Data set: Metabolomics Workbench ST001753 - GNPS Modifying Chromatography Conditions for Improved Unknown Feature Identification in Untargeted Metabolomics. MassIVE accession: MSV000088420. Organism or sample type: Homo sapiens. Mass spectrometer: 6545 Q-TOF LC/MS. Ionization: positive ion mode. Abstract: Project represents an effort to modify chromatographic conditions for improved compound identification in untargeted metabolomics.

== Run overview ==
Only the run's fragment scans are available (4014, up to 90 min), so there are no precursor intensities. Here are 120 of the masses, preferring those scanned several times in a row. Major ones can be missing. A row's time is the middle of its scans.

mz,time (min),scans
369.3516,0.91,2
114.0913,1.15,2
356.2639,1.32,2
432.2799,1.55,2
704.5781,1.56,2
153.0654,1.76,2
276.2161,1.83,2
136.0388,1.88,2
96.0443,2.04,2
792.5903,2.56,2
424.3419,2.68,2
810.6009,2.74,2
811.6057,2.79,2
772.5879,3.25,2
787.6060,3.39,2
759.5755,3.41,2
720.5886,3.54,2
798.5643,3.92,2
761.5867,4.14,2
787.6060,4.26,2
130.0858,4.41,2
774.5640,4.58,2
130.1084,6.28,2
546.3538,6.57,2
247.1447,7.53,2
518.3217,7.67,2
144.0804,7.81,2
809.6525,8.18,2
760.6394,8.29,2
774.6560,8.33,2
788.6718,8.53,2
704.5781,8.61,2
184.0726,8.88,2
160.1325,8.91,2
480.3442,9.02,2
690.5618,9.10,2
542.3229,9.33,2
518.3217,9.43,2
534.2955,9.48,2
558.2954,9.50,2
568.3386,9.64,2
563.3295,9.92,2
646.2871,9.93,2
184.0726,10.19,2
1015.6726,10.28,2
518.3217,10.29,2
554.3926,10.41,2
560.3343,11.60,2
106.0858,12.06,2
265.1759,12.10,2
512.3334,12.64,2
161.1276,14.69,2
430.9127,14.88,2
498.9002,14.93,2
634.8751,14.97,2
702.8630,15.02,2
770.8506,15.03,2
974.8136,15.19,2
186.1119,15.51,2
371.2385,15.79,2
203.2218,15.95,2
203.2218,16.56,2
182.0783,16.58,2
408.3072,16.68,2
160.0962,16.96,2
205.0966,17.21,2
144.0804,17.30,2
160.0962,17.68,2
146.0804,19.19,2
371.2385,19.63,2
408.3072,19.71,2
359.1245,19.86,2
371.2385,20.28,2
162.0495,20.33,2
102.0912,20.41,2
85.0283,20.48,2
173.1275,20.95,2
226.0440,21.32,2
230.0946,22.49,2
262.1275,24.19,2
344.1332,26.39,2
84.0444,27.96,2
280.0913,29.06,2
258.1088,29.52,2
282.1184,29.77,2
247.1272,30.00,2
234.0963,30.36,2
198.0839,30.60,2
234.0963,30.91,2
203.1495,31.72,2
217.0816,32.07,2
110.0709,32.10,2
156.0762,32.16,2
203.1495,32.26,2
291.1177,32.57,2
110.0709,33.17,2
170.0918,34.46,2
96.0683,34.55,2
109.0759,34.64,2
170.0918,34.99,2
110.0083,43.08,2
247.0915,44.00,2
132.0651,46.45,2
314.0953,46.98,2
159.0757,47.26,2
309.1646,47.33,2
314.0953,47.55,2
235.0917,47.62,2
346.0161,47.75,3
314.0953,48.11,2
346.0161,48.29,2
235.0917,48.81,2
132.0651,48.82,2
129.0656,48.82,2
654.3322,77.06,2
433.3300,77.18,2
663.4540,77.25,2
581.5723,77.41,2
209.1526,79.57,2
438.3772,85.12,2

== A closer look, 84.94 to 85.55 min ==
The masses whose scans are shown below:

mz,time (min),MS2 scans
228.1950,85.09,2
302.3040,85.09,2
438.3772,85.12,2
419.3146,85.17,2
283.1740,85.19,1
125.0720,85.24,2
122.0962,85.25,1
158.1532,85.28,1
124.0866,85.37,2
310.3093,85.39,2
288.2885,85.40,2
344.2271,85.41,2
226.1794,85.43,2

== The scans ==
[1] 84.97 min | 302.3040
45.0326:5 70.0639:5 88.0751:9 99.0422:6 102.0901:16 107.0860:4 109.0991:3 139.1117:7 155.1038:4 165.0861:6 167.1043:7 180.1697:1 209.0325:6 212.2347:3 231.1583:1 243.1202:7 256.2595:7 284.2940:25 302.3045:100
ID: C18H40NO2+; most likely C18H39NO2 as [M+H]+. No structure assigned.

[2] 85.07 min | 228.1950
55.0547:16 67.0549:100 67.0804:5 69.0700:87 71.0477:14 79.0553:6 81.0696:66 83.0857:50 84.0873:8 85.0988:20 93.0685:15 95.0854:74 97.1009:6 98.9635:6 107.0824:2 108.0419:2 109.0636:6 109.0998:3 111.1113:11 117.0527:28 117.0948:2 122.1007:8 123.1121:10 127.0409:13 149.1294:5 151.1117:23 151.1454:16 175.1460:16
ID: The ion is C13H26NO2+. Class: Fatty Acyls.
Annotated peaks: 55.0547: C4H7+ (loss of C9H19NO2) | 67.0549: C5H7+ (loss of C8H19NO2) | 69.0700: C5H9+ (loss of C8H17NO2) | 81.0696: C6H9+ (loss of C7H17NO2) | 83.0857: C6H11+ (loss of C7H15NO2) | 95.0854: C7H11+ (loss of C6H15NO2) | 97.1009: C7H13+ (loss of C6H13NO2) | 151.1117: C10H15O+

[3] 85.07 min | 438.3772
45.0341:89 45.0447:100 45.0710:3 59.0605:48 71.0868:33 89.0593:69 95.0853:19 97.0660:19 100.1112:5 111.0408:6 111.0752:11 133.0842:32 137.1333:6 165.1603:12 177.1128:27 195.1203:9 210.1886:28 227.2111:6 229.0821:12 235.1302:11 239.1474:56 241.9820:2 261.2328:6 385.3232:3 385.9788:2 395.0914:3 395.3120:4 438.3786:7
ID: Ion formula probably C23H52NO6+. A better scan would help confirm this.

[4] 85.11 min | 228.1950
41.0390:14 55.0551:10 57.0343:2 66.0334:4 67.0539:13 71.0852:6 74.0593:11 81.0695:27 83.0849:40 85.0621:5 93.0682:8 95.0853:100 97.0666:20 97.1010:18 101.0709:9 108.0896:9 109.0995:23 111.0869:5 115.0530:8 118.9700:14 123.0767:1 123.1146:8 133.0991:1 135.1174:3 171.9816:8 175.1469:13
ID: The ion is C13H26NO2+.
Annotated peaks: 41.0390: C3H5+ (loss of C10H21NO2) | 55.0551: C4H7+ (loss of C9H19NO2) | 66.0334: C4H4N+ | 67.0539: C5H7+ (loss of C8H19NO2) | 71.0852: C5H11+ (loss of C8H15NO2) | 74.0593: C3H8NO+ (loss of C10H18O) | 81.0695: C6H9+ (loss of C7H17NO2) | 83.0849: C6H11+ (loss of C7H15NO2) | 95.0853: C7H11+ (loss of C6H15NO2) | 97.1010: C7H13+ (loss of C6H13NO2) | 175.1469: C13H19+ (loss of 2 H2O + NH3)

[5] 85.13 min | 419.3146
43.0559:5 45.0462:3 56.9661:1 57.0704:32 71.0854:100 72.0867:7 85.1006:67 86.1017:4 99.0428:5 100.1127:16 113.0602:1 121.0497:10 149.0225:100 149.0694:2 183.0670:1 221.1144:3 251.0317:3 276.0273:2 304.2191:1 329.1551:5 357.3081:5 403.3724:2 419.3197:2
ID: Low-mass fragments fit 100.1127 C6H14N+, 85.1006 C6H13+, 71.0854 C5H11+, 57.0704 C4H9+. Formula: undetermined. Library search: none.

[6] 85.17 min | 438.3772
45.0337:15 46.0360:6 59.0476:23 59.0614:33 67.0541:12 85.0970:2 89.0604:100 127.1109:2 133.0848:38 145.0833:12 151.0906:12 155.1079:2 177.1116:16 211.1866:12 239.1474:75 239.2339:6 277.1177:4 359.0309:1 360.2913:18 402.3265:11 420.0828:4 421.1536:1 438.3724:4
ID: [M+NH4]+ of C23H48O6; a weak lead is 2-[2-[2-[2-(2-tridecoxyethoxy)ethoxy]ethoxy]ethoxy]ethanol, CCCCCCCCCCCCCOCCOCCOCCOCCOCCO or something close to it.
Annotated peaks: 45.0337: C2H5O+ | 67.0541: C5H7+ | 239.1474: C10H23O6+ (loss of C13H29N)
Possible structures for C23H48O6 [M+NH4]+ (probability): 2-[2-[2-[2-(2-tridecoxyethoxy)ethoxy]ethoxy]ethoxy]ethanol, CCCCCCCCCCCCCOCCOCCOCCOCCOCCO 39% | CCCCCCCCCC(CCC)OCCOCCOCCOCCOCCO 4% | CCCCCCCCOCCOCCOCCOCCOCCOCCCCC 4% | CCCCCCCOCCOCCOCCOCCOCCOCCCCCC 3% | none of these 50%

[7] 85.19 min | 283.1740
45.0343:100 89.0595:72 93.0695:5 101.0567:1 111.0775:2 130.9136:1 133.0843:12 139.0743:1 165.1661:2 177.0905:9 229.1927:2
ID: C12H26O7, seen as [M+H]+; assigned to Hexaethylene glycol, OCCOCCOCCOCCOCCOCCO. Class: Organooxygen compounds.
Annotated peaks: 45.0343: C2H5O+ | 89.0595: C4H9O2+ (loss of C8H18O5) | 93.0695: C7H9+
Possible structures for C12H26O7 [M+H]+ (probability): Hexaethylene glycol, OCCOCCOCCOCCOCCOCCO 96% | none of these 4%

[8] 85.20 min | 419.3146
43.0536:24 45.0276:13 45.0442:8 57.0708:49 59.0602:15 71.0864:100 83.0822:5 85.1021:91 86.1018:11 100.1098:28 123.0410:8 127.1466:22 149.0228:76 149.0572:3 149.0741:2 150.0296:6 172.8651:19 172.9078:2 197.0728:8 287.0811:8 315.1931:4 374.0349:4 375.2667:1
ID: Ion formula probably C26H43O4+. This spectrum alone may not be enough to confirm it.

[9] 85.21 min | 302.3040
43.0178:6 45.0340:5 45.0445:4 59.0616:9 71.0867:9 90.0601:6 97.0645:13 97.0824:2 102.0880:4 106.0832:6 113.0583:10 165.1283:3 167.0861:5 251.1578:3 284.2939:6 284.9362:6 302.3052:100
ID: Ion formula probably C18H40NO2+.

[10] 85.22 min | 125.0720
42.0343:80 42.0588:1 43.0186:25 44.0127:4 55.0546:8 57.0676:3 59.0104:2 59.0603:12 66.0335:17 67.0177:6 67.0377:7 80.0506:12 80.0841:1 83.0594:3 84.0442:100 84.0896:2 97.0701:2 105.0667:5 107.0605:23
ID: The ion is C6H9N2O+.
Annotated peaks: 42.0343: C2H4N+ (loss of C4H5NO) | 43.0186: C2H3O+ (loss of C4H6N2) | 55.0546: C4H7+ (loss of C2H2N2O) | 59.0603: C2H7N2+ (loss of C4H2O) | 66.0335: C4H4N+ (loss of C2H5NO) | 67.0177: C4H3O+ (loss of C2H6N2) | 84.0442: C4H6NO+ (loss of C2H3N) | 107.0605: C6H7N2+ (loss of H2O)

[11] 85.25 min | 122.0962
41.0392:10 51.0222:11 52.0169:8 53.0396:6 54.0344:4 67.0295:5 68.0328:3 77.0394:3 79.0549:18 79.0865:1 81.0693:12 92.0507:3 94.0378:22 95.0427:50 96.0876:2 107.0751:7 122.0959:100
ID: The ion is C8H12N+.

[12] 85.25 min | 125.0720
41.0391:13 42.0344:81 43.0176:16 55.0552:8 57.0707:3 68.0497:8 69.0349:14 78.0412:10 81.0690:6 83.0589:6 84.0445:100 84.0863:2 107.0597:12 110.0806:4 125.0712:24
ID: The ion is C6H9N2O+.
Annotated peaks: 41.0391: C3H5+ (loss of C3H4N2O) | 42.0344: C2H4N+ (loss of C4H5NO) | 43.0176: C2H3O+ (loss of C4H6N2) | 68.0497: C4H6N+ (loss of C2H3NO) | 84.0445: C4H6NO+ (loss of C2H3N) | 107.0597: C6H7N2+ (loss of H2O) | 125.0712: C6H9N2O+ (precursor)

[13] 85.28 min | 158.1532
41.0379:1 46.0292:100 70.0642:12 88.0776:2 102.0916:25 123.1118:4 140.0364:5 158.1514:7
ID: Precursor loses C4H8 to 102.0916. Tentative formulas, best first: C9H20NO+ 0.74. The first would be C9H19NO as [M+H]+. Assuming C9H20NO+: fragment formulas: 102.0916 C5H12NO+, 70.0642 C4H8N+, 46.0292 CH4NO+. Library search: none.

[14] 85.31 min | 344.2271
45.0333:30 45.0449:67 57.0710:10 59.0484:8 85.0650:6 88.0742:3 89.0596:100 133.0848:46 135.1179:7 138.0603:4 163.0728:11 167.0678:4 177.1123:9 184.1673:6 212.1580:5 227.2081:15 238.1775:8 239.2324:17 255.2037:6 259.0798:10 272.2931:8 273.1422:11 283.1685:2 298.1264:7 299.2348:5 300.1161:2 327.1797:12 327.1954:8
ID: Ion formula probably C14H34NO8+. This spectrum alone may not be enough to confirm it.
Annotated peaks: 45.0333: C2H5O+ | 59.0484: C3H7O+ | 85.0650: C5H9O+ | 89.0596: C4H9O2+ | 133.0848: C6H13O3+ | 177.1123: C8H17O4+
Possible structures for C14H30O8 [M+NH4]+ (probability): heptaethylene glycol, OCCOCCOCCOCCOCCOCCOCCO 53% | none of these 47%

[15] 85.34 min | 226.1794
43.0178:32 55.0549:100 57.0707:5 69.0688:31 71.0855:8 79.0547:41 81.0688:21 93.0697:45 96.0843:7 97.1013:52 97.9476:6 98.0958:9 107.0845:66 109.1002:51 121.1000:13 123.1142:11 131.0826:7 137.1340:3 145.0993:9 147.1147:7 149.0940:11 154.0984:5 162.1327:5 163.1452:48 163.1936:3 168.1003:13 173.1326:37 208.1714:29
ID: The ion is C13H24NO2+.
Annotated peaks: 43.0178: C2H3O+ (loss of C11H21NO) | 55.0549: C4H7+ (loss of C9H17NO2) | 57.0707: C4H9+ (loss of C9H15NO2) | 69.0688: C5H9+ (loss of C8H15NO2) | 71.0855: C5H11+ (loss of C8H13NO2) | 79.0547: C6H7+ (loss of C7H17NO2) | 81.0688: C6H9+ (loss of C7H15NO2) | 93.0697: C7H9+ (loss of C6H15NO2) | 97.1013: C7H13+ (loss of C6H11NO2) | 98.0958: C6H12N+ (loss of C7H12O2) | 107.0845: C8H11+ (loss of C5H13NO2) | 109.1002: C8H13+ (loss of C5H11NO2) | 121.1000: C9H13+ (loss of C4H11NO2) | 173.1326: C13H17+ (loss of 2 H2O + NH3)

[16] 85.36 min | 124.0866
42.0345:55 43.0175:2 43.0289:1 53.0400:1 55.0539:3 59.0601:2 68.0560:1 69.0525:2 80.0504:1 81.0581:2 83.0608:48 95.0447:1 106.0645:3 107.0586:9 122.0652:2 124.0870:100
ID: The ion is C6H10N3+.
Annotated peaks: 42.0345: C2H4N+ (loss of C4H6N2) | 55.0539: C4H7+ (loss of C2H3N3) | 83.0608: C4H7N2+ (loss of C2H3N) | 124.0870: C6H10N3+ (precursor)

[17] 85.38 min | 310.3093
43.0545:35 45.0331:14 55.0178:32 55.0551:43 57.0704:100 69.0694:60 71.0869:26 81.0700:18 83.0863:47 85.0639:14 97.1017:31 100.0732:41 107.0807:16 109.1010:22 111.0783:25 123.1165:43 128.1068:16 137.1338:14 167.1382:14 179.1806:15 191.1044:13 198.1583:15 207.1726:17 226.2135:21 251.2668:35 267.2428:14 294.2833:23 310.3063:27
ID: A weak lead: FA 20:1 amide, C20H39NO, [M+H]+.
Annotated peaks: 43.0545: C3H7+ | 45.0331: C2H5O+ | 55.0178: C3H3O+ | 55.0551: C4H7+ | 57.0704: C4H9+ | 69.0694: C5H9+ | 81.0700: C6H9+ | 83.0863: C6H11+ | 85.0639: C5H9O+ | 97.1017: C7H13+ | 109.1010: C8H13+ | 123.1165: C9H15+ (loss of C11H25NO) | 128.1068: C7H14NO+ (loss of C13H26) | 310.3063: C20H40NO+ (precursor)

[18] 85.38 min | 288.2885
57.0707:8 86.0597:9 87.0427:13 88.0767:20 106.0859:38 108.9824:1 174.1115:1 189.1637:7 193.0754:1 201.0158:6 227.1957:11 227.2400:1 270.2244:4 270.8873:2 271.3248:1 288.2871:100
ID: Ion formula probably C17H38NO2+.

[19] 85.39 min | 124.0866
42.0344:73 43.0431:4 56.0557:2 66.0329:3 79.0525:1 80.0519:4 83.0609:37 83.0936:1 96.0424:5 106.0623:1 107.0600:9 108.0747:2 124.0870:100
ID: The ion is C6H10N3+.
Annotated peaks: 42.0344: C2H4N+ (loss of C4H6N2) | 66.0329: C4H4N+ (loss of C2H6N2) | 83.0609: C4H7N2+ (loss of C2H3N) | 107.0600: C6H7N2+ (loss of NH3) | 124.0870: C6H10N3+ (precursor)

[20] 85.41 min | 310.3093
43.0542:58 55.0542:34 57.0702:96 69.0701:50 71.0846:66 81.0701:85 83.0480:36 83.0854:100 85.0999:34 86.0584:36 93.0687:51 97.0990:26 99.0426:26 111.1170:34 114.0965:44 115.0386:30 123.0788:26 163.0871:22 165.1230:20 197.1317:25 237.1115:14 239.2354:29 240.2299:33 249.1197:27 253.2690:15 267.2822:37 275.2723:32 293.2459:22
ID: Ion formula probably C20H40NO+.
Annotated peaks: 43.0542: C3H7+ | 55.0542: C4H7+ | 57.0702: C4H9+ | 69.0701: C5H9+ | 71.0846: C5H11+ | 81.0701: C6H9+ | 83.0854: C6H11+ | 111.1170: C8H15+ (loss of C12H25NO) | 239.2354: C16H31O+ (loss of C4H9N) | 275.2723: C20H35+ (loss of H2O + NH3)

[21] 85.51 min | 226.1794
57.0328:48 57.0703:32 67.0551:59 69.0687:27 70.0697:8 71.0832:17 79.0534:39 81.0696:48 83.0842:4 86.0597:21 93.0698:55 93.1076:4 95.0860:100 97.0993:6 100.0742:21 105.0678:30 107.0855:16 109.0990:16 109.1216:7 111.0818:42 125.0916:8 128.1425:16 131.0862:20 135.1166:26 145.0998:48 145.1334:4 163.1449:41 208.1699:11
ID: The ion is C13H24NO2+.
Annotated peaks: 57.0328: C3H5O+ (loss of C10H19NO) | 57.0703: C4H9+ (loss of C9H15NO2) | 69.0687: C5H9+ (loss of C8H15NO2) | 79.0534: C6H7+ (loss of C7H17NO2) | 81.0696: C6H9+ (loss of C7H15NO2) | 86.0597: C4H8NO+ (loss of C9H16O) | 93.0698: C7H9+ (loss of C6H15NO2) | 95.0860: C7H11+ (loss of C6H13NO2) | 107.0855: C8H11+ (loss of C5H13NO2) | 128.1425: C8H18N+ (loss of C5H6O2) | 131.0862: C10H11+ | 135.1166: C10H15+ (loss of C3H9NO2) | 208.1699: C13H22NO+ (loss of H2O)

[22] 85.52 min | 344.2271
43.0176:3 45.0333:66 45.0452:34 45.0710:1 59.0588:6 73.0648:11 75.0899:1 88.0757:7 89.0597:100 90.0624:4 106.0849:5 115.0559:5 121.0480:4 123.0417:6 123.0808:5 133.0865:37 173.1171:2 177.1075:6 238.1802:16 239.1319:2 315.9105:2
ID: C14H30O8, seen as [M+NH4]+; assigned to heptaethylene glycol, OCCOCCOCCOCCOCCOCCOCCO.
Annotated peaks: 45.0333: C2H5O+ | 73.0648: C4H9O+ | 89.0597: C4H9O2+ | 123.0808: C8H11O+ | 133.0865: C6H13O3+
Possible structures for C14H30O8 [M+NH4]+ (probability): heptaethylene glycol, OCCOCCOCCOCCOCCOCCOCCO 95% | none of these 5%

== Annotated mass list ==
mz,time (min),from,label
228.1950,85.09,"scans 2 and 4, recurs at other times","C13H26NO2+ (perhaps background, or a peak's tail)"
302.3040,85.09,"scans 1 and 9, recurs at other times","probably C18H39NO2 [M+H]+ (perhaps background, or a peak's tail)"
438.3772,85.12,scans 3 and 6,"tentatively 2-[2-[2-[2-(2-tridecoxyethoxy)ethoxy]ethoxy]ethoxy]ethanol or an isomer, C23H48O6 [M+NH4]+, usually a lab contaminant"
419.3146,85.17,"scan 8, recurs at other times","tentatively C26H43O4+ (perhaps background, or a peak's tail)"
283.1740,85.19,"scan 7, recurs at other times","Hexaethylene glycol, C12H26O7 [M+H]+, usually a lab contaminant (perhaps background, or a peak's tail)"
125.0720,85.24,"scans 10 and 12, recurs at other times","C6H9N2O+ (perhaps background, or a peak's tail)"
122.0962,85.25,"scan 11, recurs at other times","probably C8H12N+ (perhaps background, or a peak's tail)"
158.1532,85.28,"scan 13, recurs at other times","unassigned (perhaps background, or a peak's tail)"
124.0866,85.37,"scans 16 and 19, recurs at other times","C6H10N3+ (perhaps background, or a peak's tail)"
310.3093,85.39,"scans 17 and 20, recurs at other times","tentatively FA 20:1 amide, C20H39NO [M+H]+ (perhaps background, or a peak's tail)"
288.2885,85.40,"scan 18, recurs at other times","tentatively C17H38NO2+ (perhaps background, or a peak's tail)"
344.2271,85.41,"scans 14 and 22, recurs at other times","heptaethylene glycol, C14H30O8 [M+NH4]+, usually a lab contaminant (perhaps background, or a peak's tail)"
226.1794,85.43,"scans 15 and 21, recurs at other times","C13H24NO2+ (perhaps background, or a peak's tail)"